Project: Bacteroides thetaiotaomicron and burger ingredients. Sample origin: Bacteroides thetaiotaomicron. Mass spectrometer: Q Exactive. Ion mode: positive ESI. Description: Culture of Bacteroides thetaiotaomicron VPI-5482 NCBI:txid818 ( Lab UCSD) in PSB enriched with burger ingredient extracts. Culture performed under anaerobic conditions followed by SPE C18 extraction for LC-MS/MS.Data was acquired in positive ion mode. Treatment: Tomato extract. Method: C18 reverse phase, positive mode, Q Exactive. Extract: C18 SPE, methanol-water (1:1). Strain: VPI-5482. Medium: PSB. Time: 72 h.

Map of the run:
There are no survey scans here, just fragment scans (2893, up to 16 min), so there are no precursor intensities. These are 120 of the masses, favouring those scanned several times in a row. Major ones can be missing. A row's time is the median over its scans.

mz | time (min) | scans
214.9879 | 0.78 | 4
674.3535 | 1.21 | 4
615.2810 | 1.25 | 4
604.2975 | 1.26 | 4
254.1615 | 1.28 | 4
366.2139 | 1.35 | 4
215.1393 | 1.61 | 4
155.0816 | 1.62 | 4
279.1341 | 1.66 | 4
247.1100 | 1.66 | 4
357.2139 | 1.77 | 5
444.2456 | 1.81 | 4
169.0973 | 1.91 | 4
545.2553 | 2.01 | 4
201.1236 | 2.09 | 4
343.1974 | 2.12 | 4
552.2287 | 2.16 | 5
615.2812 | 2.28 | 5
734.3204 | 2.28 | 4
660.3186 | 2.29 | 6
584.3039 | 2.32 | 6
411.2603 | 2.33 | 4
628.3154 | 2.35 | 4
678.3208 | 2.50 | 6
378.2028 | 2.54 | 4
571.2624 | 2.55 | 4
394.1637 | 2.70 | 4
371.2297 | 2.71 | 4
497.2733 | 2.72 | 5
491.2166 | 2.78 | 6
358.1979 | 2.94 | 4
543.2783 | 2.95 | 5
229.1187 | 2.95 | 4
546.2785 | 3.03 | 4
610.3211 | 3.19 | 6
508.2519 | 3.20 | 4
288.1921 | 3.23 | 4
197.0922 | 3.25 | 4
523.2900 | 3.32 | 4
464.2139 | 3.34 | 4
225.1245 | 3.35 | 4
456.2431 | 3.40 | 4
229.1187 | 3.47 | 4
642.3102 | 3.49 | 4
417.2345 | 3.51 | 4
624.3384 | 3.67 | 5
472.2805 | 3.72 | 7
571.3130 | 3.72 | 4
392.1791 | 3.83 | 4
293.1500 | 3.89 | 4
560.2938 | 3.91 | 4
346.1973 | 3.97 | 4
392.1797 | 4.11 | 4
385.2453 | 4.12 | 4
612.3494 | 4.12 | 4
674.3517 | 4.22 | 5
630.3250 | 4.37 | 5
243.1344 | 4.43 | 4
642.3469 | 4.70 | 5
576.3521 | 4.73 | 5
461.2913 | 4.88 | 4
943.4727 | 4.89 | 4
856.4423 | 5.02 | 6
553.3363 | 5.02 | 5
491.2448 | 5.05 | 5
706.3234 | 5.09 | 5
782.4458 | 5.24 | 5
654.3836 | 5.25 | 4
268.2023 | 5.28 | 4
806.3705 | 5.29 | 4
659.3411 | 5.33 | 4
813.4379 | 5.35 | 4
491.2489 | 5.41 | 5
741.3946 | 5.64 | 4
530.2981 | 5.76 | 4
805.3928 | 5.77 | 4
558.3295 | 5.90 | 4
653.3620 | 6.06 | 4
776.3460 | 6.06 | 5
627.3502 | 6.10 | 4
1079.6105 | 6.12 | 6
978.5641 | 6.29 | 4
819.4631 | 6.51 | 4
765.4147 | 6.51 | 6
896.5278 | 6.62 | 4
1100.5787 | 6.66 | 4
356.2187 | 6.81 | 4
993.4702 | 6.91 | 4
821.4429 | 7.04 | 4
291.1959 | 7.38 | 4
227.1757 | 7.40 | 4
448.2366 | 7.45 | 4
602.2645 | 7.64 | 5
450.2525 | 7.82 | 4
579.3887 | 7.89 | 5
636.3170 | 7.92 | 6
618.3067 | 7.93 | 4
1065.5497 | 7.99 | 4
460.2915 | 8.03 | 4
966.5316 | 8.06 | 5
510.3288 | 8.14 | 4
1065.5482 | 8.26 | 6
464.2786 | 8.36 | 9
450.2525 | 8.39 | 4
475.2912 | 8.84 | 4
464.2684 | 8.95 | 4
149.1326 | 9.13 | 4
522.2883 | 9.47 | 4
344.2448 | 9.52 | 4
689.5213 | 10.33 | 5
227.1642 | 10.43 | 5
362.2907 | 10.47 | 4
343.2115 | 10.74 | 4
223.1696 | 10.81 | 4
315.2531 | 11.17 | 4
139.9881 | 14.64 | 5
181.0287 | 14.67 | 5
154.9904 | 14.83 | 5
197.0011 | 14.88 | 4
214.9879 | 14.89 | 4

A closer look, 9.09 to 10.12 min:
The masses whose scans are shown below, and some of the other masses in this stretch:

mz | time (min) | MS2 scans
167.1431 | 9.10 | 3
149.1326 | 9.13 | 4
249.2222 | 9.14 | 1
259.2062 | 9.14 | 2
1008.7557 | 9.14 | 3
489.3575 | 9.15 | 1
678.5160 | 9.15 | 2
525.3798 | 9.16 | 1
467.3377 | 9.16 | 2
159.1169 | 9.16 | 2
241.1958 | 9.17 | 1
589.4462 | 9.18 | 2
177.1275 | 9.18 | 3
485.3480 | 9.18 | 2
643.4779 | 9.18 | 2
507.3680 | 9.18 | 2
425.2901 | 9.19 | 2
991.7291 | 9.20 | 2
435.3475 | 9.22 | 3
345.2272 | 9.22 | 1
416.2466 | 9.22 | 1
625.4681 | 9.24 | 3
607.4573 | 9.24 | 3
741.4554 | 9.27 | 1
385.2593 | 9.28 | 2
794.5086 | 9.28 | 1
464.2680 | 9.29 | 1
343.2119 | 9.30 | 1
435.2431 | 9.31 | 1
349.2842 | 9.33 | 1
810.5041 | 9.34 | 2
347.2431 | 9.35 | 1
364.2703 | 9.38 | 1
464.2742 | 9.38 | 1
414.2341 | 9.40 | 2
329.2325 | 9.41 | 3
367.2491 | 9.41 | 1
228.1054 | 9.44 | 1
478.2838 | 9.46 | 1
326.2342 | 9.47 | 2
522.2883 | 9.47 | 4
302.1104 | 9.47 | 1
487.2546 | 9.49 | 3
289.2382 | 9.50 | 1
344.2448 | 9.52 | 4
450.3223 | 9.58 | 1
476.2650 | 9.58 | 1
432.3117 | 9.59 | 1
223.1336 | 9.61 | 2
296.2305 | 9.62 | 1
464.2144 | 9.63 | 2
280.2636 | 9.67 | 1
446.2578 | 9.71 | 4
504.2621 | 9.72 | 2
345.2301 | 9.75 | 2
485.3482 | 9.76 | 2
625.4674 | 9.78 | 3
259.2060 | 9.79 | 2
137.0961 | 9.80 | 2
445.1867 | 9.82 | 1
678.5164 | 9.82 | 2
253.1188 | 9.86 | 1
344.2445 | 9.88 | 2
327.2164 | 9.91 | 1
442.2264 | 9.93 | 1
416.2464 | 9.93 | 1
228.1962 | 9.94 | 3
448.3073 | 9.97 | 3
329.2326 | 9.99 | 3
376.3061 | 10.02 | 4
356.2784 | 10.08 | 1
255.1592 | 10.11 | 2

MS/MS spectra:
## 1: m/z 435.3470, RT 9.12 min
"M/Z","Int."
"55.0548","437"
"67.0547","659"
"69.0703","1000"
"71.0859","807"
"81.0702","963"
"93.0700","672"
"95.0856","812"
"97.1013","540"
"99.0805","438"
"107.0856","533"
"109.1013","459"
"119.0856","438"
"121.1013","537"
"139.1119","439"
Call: Composition C27H47O4+; not identified further.
Peak assignments: 139.1119 C9H15O+; 121.1013 C9H13+; 119.0856 C9H11+; 109.1013 C8H13+; 107.0856 C8H11+; 99.0805 C6H11O+; 97.1013 C7H13+; 95.0856 C7H11+; 93.0700 C7H9+; 81.0702 C6H9+; 71.0859 C5H11+; 69.0703 C5H9+; 67.0547 C5H7+; 55.0548 C4H7+

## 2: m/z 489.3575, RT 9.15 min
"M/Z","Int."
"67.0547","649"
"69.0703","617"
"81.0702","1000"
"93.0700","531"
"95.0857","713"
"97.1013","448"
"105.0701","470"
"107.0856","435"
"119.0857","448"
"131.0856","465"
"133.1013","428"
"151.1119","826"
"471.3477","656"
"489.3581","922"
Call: Composition C30H49O5+; not identified further.
Peak assignments: 489.3581 C30H49O5+ precursor; 471.3477 C30H47O4+; 151.1119 C10H15O+; 133.1013 C10H13+; 131.0856 C10H11+; 119.0857 C9H11+; 107.0856 C8H11+; 105.0701 C8H9+; 97.1013 C7H13+; 95.0857 C7H11+; 93.0700 C7H9+; 81.0702 C6H9+; 69.0703 C5H9+; 67.0547 C5H7+

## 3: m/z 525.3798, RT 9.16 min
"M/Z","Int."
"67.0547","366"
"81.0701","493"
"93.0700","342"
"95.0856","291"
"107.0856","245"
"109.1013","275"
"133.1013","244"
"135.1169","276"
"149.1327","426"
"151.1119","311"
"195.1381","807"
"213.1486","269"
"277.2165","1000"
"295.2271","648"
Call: Composition C30H53O7+; not identified further. This ion alone may not settle the call.
Peak assignments: 295.2271 C18H31O3+; 277.2165 C18H29O2+; 213.1486 C12H21O3+; 195.1381 C12H19O2+; 151.1119 C10H15O+; 149.1327 C11H17+; 135.1169 C10H15+; 133.1013 C10H13+; 109.1013 C8H13+; 107.0856 C8H11+; 95.0856 C7H11+; 93.0700 C7H9+; 81.0701 C6H9+; 67.0547 C5H7+

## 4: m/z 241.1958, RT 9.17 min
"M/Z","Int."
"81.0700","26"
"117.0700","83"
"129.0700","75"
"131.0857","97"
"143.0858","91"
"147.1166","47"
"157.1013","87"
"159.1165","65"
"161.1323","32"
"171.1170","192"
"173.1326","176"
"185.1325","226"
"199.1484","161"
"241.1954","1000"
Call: Composition C18H25+; not identified further.
Peak assignments: 241.1954 C18H25+ precursor; 199.1484 C15H19+; 185.1325 C14H17+; 173.1326 C13H17+; 171.1170 C13H15+; 161.1323 C12H17+; 159.1165 C12H15+; 157.1013 C12H13+; 147.1166 C11H15+; 143.0858 C11H11+; 131.0857 C10H11+; 129.0700 C10H9+; 117.0700 C9H9+; 81.0700 C6H9+

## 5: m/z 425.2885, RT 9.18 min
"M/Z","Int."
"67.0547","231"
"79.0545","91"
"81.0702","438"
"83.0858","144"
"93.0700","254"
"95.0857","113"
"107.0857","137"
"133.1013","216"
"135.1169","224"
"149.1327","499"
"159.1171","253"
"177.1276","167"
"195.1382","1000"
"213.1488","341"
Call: Composition C24H41O6+; not identified further.
Peak assignments: 213.1488 C12H21O3+; 195.1382 C12H19O2+; 177.1276 C12H17O+; 159.1171 C12H15+; 149.1327 C11H17+; 135.1169 C10H15+; 133.1013 C10H13+; 107.0857 C8H11+; 95.0857 C7H11+; 93.0700 C7H9+; 83.0858 C6H11+; 81.0702 C6H9+; 79.0545 C6H7+; 67.0547 C5H7+

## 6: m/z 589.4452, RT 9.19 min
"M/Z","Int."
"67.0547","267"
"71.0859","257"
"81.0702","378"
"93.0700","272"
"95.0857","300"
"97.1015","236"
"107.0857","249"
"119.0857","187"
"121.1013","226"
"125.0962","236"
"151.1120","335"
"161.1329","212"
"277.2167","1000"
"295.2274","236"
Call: Composition C36H61O6+; not identified further.
Peak assignments: 295.2274 C18H31O3+; 277.2167 C18H29O2+; 161.1329 C12H17+; 151.1120 C10H15O+; 125.0962 C8H13O+; 121.1013 C9H13+; 119.0857 C9H11+; 107.0857 C8H11+; 97.1015 C7H13+; 95.0857 C7H11+; 93.0700 C7H9+; 81.0702 C6H9+; 71.0859 C5H11+; 67.0547 C5H7+

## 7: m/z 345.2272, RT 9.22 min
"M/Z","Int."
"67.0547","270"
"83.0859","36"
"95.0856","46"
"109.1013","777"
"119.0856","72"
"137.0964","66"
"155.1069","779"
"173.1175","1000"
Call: Best ion formula, uncertain: C18H33O6+.
Peak assignments: 173.1175 C9H17O3+; 155.1069 C9H15O2+; 137.0964 C9H13O+; 119.0856 C9H11+; 109.1013 C8H13+; 95.0856 C7H11+; 67.0547 C5H7+

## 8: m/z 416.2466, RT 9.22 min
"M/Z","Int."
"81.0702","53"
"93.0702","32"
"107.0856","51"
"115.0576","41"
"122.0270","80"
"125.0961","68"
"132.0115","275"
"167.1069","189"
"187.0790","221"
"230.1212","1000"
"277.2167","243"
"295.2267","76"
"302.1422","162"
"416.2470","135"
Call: Likely formula C21H37NO5S ([M+H]+, ion C21H38NO5S+).
Peak assignments: 416.2470 C21H38NO5S+ precursor; 302.1422 C14H24NO4S+; 295.2267 C18H31O3+; 277.2167 C18H29O2+; 230.1212 C11H20NO2S+; 187.0790 C9H15O2S+; 167.1069 C10H15O2+; 132.0115 C4H6NO2S+; 125.0961 C8H13O+; 122.0270 C3H8NO2S+; 115.0576 C6H11S+; 107.0856 C8H11+; 81.0702 C6H9+
Structure candidates for C21H37NO5S [M+H]+, most likely first: CCCCCC=CC(CC(=O)CCCCCCCC(=O)O)SCC(N)C(=O)O (in silico): 0.07; CCCCCC=CCC(O)C(CC=CCCCCC(=O)O)SCC(N)C(=O)O (in silico): 0.03; something else: 0.90

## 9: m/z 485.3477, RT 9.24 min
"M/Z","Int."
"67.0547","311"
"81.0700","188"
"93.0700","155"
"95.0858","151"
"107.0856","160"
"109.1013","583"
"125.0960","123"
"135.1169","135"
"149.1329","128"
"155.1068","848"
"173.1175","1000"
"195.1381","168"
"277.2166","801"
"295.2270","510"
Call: Formula C27H48O7 ([M+H]+), rings plus double bonds: 4. No structure assigned.
Peak assignments: 295.2270 C18H31O3+; 277.2166 C18H29O2+; 195.1381 C12H19O2+; 173.1175 C9H17O3+; 155.1068 C9H15O2+; 149.1329 C11H17+; 135.1169 C10H15+; 125.0960 C8H13O+; 109.1013 C8H13+; 107.0856 C8H11+; 95.0858 C7H11+; 93.0700 C7H9+; 81.0700 C6H9+; 67.0547 C5H7+

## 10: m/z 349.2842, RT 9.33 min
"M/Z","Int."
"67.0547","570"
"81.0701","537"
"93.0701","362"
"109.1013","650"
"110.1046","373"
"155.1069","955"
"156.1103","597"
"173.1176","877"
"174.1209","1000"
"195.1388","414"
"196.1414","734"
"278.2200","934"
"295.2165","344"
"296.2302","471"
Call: Low-mass fragments fit 155.1069 C9H15O2+, 109.1013 C8H13+, 93.0701 C7H9+, 81.0701 C6H9+, 67.0547 C5H7+. No formula scored well. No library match.

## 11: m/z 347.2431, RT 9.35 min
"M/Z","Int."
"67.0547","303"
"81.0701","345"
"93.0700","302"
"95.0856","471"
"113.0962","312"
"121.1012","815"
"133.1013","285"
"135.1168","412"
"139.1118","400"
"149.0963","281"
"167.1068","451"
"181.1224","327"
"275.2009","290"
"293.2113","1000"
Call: Likely formula C18H34O6 ([M+H]+, ion C18H35O6+). Likely class: Fatty Acyls.
Peak assignments: 293.2113 C18H29O3+; 275.2009 C18H27O2+; 181.1224 C11H17O2+; 167.1068 C10H15O2+; 149.0963 C10H13O+; 139.1118 C9H15O+; 135.1168 C10H15+; 133.1013 C10H13+; 121.1012 C9H13+; 113.0962 C7H13O+; 95.0856 C7H11+; 93.0700 C7H9+; 81.0701 C6H9+; 67.0547 C5H7+

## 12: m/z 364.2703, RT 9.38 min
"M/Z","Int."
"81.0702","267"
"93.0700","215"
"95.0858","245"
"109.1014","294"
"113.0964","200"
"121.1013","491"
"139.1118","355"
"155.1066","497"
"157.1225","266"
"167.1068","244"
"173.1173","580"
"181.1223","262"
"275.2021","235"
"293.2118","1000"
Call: Comes out with scan 11, and together they fit one molecule, C18H34O6, as [M+H]+ there and [M+NH4]+ here. That would make the ion C18H38NO6+.
Peak assignments: 293.2118 C18H29O3+; 181.1223 C11H17O2+; 173.1173 C9H17O3+; 167.1068 C10H15O2+; 157.1225 C9H17O2+; 155.1066 C9H15O2+; 139.1118 C9H15O+; 121.1013 C9H13+; 113.0964 C7H13O+; 109.1014 C8H13+; 95.0858 C7H11+; 93.0700 C7H9+; 81.0702 C6H9+

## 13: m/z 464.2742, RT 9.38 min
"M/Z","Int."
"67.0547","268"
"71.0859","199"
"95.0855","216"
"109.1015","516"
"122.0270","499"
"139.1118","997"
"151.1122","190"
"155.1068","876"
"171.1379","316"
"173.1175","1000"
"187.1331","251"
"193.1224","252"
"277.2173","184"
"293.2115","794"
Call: Low-mass fragments fit 173.1175 C9H17O3+, 171.1379 C10H19O2+, 155.1068 C9H15O2+, 151.1122 C10H15O+, 139.1118 C9H15O+, 109.1015 C8H13+, 95.0855 C7H11+, 71.0859 C5H11+, 67.0547 C5H7+. No formula scored well. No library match.

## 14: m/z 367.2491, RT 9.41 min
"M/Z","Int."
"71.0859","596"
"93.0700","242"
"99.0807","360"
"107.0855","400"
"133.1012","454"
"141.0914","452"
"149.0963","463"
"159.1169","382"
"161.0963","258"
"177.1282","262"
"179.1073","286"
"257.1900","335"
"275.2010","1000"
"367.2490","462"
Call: Composition C21H35O5+; not identified further.
Peak assignments: 367.2490 C21H35O5+ precursor; 275.2010 C18H27O2+; 257.1900 C18H25O+; 179.1073 C11H15O2+; 177.1282 C12H17O+; 161.0963 C11H13O+; 159.1169 C12H15+; 149.0963 C10H13O+; 141.0914 C8H13O2+; 133.1012 C10H13+; 107.0855 C8H11+; 99.0807 C6H11O+; 93.0700 C7H9+; 71.0859 C5H11+

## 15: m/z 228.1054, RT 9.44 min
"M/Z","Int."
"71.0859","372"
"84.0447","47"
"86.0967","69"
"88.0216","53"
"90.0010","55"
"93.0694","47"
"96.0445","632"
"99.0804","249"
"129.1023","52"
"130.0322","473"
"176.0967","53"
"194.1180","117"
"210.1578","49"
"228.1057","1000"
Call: Composition C11H18NO2S+; not identified further.
Peak assignments: 228.1057 C11H18NO2S+ precursor; 194.1180 C11H16NO2+; 130.0322 C5H8NOS+; 99.0804 C6H11O+; 96.0445 C5H6NO+; 93.0694 C7H9+; 90.0010 C2H4NOS+; 88.0216 C3H6NS+; 86.0967 C5H12N+; 84.0447 C4H6NO+; 71.0859 C5H11+

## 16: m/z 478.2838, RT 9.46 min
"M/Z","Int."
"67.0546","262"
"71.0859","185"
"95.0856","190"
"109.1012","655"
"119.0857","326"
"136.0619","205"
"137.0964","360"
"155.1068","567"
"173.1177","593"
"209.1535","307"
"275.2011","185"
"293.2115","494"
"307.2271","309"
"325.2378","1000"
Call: Low-mass fragments fit 173.1177 C9H17O3+, 155.1068 C9H15O2+, 137.0964 C9H13O+, 136.0619 C5H6N5+, 119.0857 C9H11+, 109.1012 C8H13+, 95.0856 C7H11+, 71.0859 C5H11+, 67.0546 C5H7+. Often a marker: 136.0619 (protonated adenine); isomers are possible. No formula scored well. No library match.

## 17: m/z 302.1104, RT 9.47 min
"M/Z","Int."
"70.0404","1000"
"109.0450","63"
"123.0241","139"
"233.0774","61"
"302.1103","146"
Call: Putatively flutriafol (C16H13F2N3O, [M+H]+): c1cc(C(O)(Cn2cncn2)c2ccccc2F)ccc1F.
Peak assignments: 302.1103 C16H14F2N3O+ precursor; 233.0774 C14H11F2O+; 123.0241 C7H4FO+; 109.0450 C7H6F+ fluorobenzyl

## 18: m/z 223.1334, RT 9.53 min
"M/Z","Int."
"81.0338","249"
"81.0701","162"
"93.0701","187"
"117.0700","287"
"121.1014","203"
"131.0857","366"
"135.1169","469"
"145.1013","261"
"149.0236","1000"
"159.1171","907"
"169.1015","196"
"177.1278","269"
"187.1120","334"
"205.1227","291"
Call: Composition C13H19O3+; not identified further.
Peak assignments: 205.1227 C13H17O2+; 187.1120 C13H15O+; 177.1278 C12H17O+; 169.1015 C13H13+; 159.1171 C12H15+; 145.1013 C11H13+; 135.1169 C10H15+; 131.0857 C10H11+; 121.1014 C9H13+; 117.0700 C9H9+; 93.0701 C7H9+; 81.0701 C6H9+; 81.0338 C5H5O+

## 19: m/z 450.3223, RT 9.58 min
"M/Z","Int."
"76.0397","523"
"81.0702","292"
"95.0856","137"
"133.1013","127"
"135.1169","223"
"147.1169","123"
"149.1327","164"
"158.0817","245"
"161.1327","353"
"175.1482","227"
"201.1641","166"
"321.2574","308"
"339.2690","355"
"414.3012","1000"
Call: C26H43NO5, seen as [M+H]+. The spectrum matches Glycoursodeoxycholic acid, C12CC(O)CCC1(C)C1CCC3(C)C(C(C)CCC(=O)NCC(=O)O)CCC3C1C(O)C2 (MSI level 2). The isomer glycodeoxycholic acid (CC(CCC(=O)NCC(=O)O)C1CCC2C3CCC4CC(O)CCC4(C)C3CC(O)C12C) fits about as well.
Peak assignments: 414.3012 C26H40NO3+; 339.2690 C24H35O+; 321.2574 C24H33+; 201.1641 C15H21+; 175.1482 C13H19+; 161.1327 C12H17+; 158.0817 C7H12NO3+; 149.1327 C11H17+; 147.1169 C11H15+; 135.1169 C10H15+; 133.1013 C10H13+; 95.0856 C7H11+; 81.0702 C6H9+; 76.0397 C2H6NO2+

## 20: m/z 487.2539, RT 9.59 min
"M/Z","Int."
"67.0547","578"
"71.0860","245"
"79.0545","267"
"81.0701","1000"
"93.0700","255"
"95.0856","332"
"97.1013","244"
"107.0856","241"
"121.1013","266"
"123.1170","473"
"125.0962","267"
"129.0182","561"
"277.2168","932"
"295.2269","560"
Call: Composition C24H39O10+; not identified further.
Peak assignments: 295.2269 C18H31O3+; 277.2168 C18H29O2+; 129.0182 C5H5O4+; 125.0962 C8H13O+; 123.1170 C9H15+; 121.1013 C9H13+; 107.0856 C8H11+; 97.1013 C7H13+; 95.0856 C7H11+; 93.0700 C7H9+; 81.0701 C6H9+; 79.0545 C6H7+; 71.0860 C5H11+; 67.0547 C5H7+

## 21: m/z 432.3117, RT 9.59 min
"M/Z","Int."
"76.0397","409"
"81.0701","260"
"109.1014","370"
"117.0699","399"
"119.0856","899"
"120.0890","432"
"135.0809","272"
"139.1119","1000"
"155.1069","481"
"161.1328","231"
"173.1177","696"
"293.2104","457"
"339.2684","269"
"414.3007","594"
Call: Elutes with scan 19, and the two masses fit one molecule, C26H43NO5, as [M+H]+ there and [M+H-H2O]+ here. So this ion is probably C26H42NO4+.
Peak assignments: 414.3007 C26H40NO3+; 339.2684 C24H35O+; 173.1177 C9H17O3+; 161.1328 C12H17+; 155.1069 C9H15O2+; 139.1119 C9H15O+; 135.0809 C9H11O+; 119.0856 C9H11+; 117.0699 C9H9+; 109.1014 C8H13+; 81.0701 C6H9+; 76.0397 C2H6NO2+

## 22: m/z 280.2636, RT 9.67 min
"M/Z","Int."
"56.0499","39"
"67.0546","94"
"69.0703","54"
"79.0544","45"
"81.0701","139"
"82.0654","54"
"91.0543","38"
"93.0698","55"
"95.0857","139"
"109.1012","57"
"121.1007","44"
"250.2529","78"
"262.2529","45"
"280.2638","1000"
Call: Composition C18H34NO+; not identified further.
Peak assignments: 280.2638 C18H34NO+ precursor; 262.2529 C18H32N+; 250.2529 C17H32N+; 121.1007 C9H13+; 109.1012 C8H13+; 95.0857 C7H11+; 93.0698 C7H9+; 91.0543 C7H7+; 82.0654 C5H8N+; 81.0701 C6H9+; 79.0544 C6H7+; 69.0703 C5H9+; 67.0546 C5H7+; 56.0499 C3H6N+

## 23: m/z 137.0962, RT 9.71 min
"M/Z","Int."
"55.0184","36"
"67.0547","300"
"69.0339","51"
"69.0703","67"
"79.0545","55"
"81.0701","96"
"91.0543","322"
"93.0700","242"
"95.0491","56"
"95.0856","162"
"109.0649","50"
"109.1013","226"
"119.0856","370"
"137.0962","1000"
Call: Composition C9H13O+; not identified further.
Peak assignments: 137.0962 C9H13O+ precursor; 119.0856 C9H11+; 109.1013 C8H13+; 109.0649 C7H9O+; 95.0856 C7H11+; 95.0491 C6H7O+; 93.0700 C7H9+; 91.0543 C7H7+; 81.0701 C6H9+; 79.0545 C6H7+; 69.0703 C5H9+; 69.0339 C4H5O+; 67.0547 C5H7+; 55.0184 C3H3O+

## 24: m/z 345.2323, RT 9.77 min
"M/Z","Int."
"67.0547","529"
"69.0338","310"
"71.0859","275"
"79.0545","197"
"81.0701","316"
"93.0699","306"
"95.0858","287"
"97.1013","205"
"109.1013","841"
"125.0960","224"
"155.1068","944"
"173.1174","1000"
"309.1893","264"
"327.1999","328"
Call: The ion at 173.1174 would be the monomer if this is a proton-bound dimer. Low-mass fragments fit 155.1068 C9H15O2+, 125.0960 C8H13O+, 109.1013 C8H13+, 97.1013 C7H13+, 95.0858 C7H11+, 93.0699 C7H9+, 81.0701 C6H9+, 79.0545 C6H7+, 71.0859 C5H11+, 69.0338 C4H5O+, 67.0547 C5H7+. No formula scored well. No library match.

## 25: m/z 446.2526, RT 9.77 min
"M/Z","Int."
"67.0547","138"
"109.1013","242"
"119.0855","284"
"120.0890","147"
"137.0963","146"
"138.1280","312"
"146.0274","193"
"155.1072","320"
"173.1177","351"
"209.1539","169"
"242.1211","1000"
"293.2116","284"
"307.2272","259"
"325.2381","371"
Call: Low-mass fragments fit 173.1177 C9H17O3+, 155.1072 C9H15O2+, 138.1280 C9H16N+, 137.0963 C9H13O+, 119.0855 C9H11+, 109.1013 C8H13+, 67.0547 C5H7+. No formula scored well. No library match.

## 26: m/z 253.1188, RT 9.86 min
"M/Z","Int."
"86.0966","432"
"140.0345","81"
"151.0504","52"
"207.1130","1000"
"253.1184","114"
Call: Likely formula C12H16N2O4 ([M+H]+, ion C12H17N2O4+). Likely class: Carboxylic acids and derivatives.
Peak assignments: 253.1184 C12H17N2O4+ precursor; 207.1130 C11H15N2O2+; 151.0504 C7H7N2O2+; 140.0345 C6H6NO3+; 86.0966 C5H12N+
Structure candidates for C12H16N2O4 [M+H]+, most likely first: CCC(C)C(NC(=O)c1ncccc1O)C(=O)O: 0.16; something else: 0.84

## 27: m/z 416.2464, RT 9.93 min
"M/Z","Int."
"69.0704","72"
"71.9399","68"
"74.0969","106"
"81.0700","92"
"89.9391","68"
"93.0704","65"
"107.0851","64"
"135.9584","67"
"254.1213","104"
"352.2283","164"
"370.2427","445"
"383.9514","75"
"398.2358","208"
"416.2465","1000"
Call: Losses from the precursor: H2O to 398.2358. Low-mass fragments fit 107.0851 C8H11+, 93.0704 C7H9+, 81.0700 C6H9+, 74.0969 C4H12N+, 69.0704 C5H9+. Ranked ion formulas (unconfirmed): C21H38NO5S+, score 0.47. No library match.

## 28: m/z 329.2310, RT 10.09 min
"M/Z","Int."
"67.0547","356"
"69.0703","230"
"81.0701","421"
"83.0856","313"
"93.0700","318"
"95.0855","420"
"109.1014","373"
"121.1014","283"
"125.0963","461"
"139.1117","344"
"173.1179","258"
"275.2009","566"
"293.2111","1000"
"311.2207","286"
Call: Losses from the precursor: H2O to 311.2207, 2 H2O to 293.2111. Low-mass fragments fit 173.1179 C9H17O3+, 139.1117 C9H15O+, 125.0963 C8H13O+, 121.1014 C9H13+, 109.1014 C8H13+, 95.0855 C7H11+, 93.0700 C7H9+, 83.0856 C6H11+, 81.0701 C6H9+, 69.0703 C5H9+, 67.0547 C5H7+. No formula scored well. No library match.

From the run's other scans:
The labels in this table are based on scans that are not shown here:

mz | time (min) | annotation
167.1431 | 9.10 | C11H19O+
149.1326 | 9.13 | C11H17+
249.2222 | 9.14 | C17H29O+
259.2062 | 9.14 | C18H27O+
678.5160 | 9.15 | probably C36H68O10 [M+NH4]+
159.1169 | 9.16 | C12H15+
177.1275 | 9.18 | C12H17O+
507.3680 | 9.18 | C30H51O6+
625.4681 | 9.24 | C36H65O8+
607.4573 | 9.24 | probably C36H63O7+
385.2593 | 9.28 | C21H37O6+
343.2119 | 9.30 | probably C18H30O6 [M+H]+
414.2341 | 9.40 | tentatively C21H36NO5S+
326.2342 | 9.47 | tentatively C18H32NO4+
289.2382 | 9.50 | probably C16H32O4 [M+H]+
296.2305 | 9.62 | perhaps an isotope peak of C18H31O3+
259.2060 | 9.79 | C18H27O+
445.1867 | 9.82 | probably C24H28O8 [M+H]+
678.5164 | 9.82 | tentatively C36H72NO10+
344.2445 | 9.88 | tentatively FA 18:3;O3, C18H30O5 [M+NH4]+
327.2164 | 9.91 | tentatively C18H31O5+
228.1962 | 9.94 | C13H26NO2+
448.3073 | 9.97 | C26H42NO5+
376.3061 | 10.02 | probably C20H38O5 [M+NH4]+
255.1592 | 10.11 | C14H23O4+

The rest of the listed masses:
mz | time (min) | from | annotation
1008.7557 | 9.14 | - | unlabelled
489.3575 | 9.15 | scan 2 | C30H49O5+
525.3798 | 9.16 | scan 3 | probably C30H53O7+
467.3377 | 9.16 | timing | probably [M+H-H2O]+ of the molecule that gives 485.3480 (C27H48O7)
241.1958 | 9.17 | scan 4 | C18H25+
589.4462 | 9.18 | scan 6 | C36H61O6+
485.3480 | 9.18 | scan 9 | probably C27H48O7 [M+H]+
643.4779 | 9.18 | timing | probably [M+H-H2O]+ of the molecule that gives 678.5160 (C36H68O10)
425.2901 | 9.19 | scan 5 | C24H41O6+
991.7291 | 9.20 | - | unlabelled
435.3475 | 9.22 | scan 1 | C27H47O4+
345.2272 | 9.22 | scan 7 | tentatively C18H33O6+
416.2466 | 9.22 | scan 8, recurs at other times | probably C21H37NO5S [M+H]+ (perhaps background, or a peak's tail)
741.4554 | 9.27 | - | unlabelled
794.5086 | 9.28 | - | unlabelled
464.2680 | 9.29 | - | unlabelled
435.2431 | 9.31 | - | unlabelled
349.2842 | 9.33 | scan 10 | unlabelled
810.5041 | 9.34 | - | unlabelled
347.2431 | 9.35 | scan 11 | probably C18H34O6 [M+H]+
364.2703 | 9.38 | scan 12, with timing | probably [M+NH4]+ of the molecule that gives 347.2431 (C18H34O6)
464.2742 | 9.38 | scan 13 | unlabelled
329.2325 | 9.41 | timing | probably [M+H-H2O]+ of the molecule that gives 347.2431 (C18H34O6)
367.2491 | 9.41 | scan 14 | C21H35O5+
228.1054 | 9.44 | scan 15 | C11H18NO2S+
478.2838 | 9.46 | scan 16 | unlabelled
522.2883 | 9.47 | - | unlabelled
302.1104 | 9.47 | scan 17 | putatively flutriafol, C16H13F2N3O [M+H]+
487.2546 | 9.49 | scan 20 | C24H39O10+
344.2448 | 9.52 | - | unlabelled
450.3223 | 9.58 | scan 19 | putatively Glycoursodeoxycholic acid or an isomer, C26H43NO5 [M+H]+
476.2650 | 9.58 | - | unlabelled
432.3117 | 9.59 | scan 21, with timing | probably [M+H-H2O]+ of the molecule that gives 450.3223 (putatively Glycoursodeoxycholic acid or an isomer)
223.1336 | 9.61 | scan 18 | C13H19O3+
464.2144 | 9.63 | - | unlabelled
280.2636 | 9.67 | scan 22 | C18H34NO+
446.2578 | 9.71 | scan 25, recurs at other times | unlabelled (perhaps background, or a peak's tail)
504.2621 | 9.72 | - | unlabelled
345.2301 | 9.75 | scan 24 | unlabelled
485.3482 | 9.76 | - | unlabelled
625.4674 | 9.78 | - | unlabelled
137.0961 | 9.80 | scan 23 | C9H13O+
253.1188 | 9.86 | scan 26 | probably C12H16N2O4 [M+H]+
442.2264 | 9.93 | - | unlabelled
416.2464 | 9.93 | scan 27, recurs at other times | unlabelled (perhaps background, or a peak's tail)
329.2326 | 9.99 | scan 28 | unlabelled
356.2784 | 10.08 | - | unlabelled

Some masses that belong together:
- At 9.15 min, 2 masses probably come from one molecule, C36H68O10: 678.5160 [M+NH4]+ and 643.4779 [M+H-H2O]+.
- At 9.18 min, 2 masses probably come from one molecule, C27H48O7: 485.3480 [M+H]+ and 467.3377 [M+H-H2O]+.
- At 9.35 min, 3 masses probably come from one molecule, C18H34O6: 347.2431 [M+H]+, 364.2703 [M+NH4]+ and 329.2325 [M+H-H2O]+.
- At 9.58 min, 2 masses probably come from one molecule, putatively Glycoursodeoxycholic acid or an isomer (C26H43NO5): 450.3223 [M+H]+ and 432.3117 [M+H-H2O]+.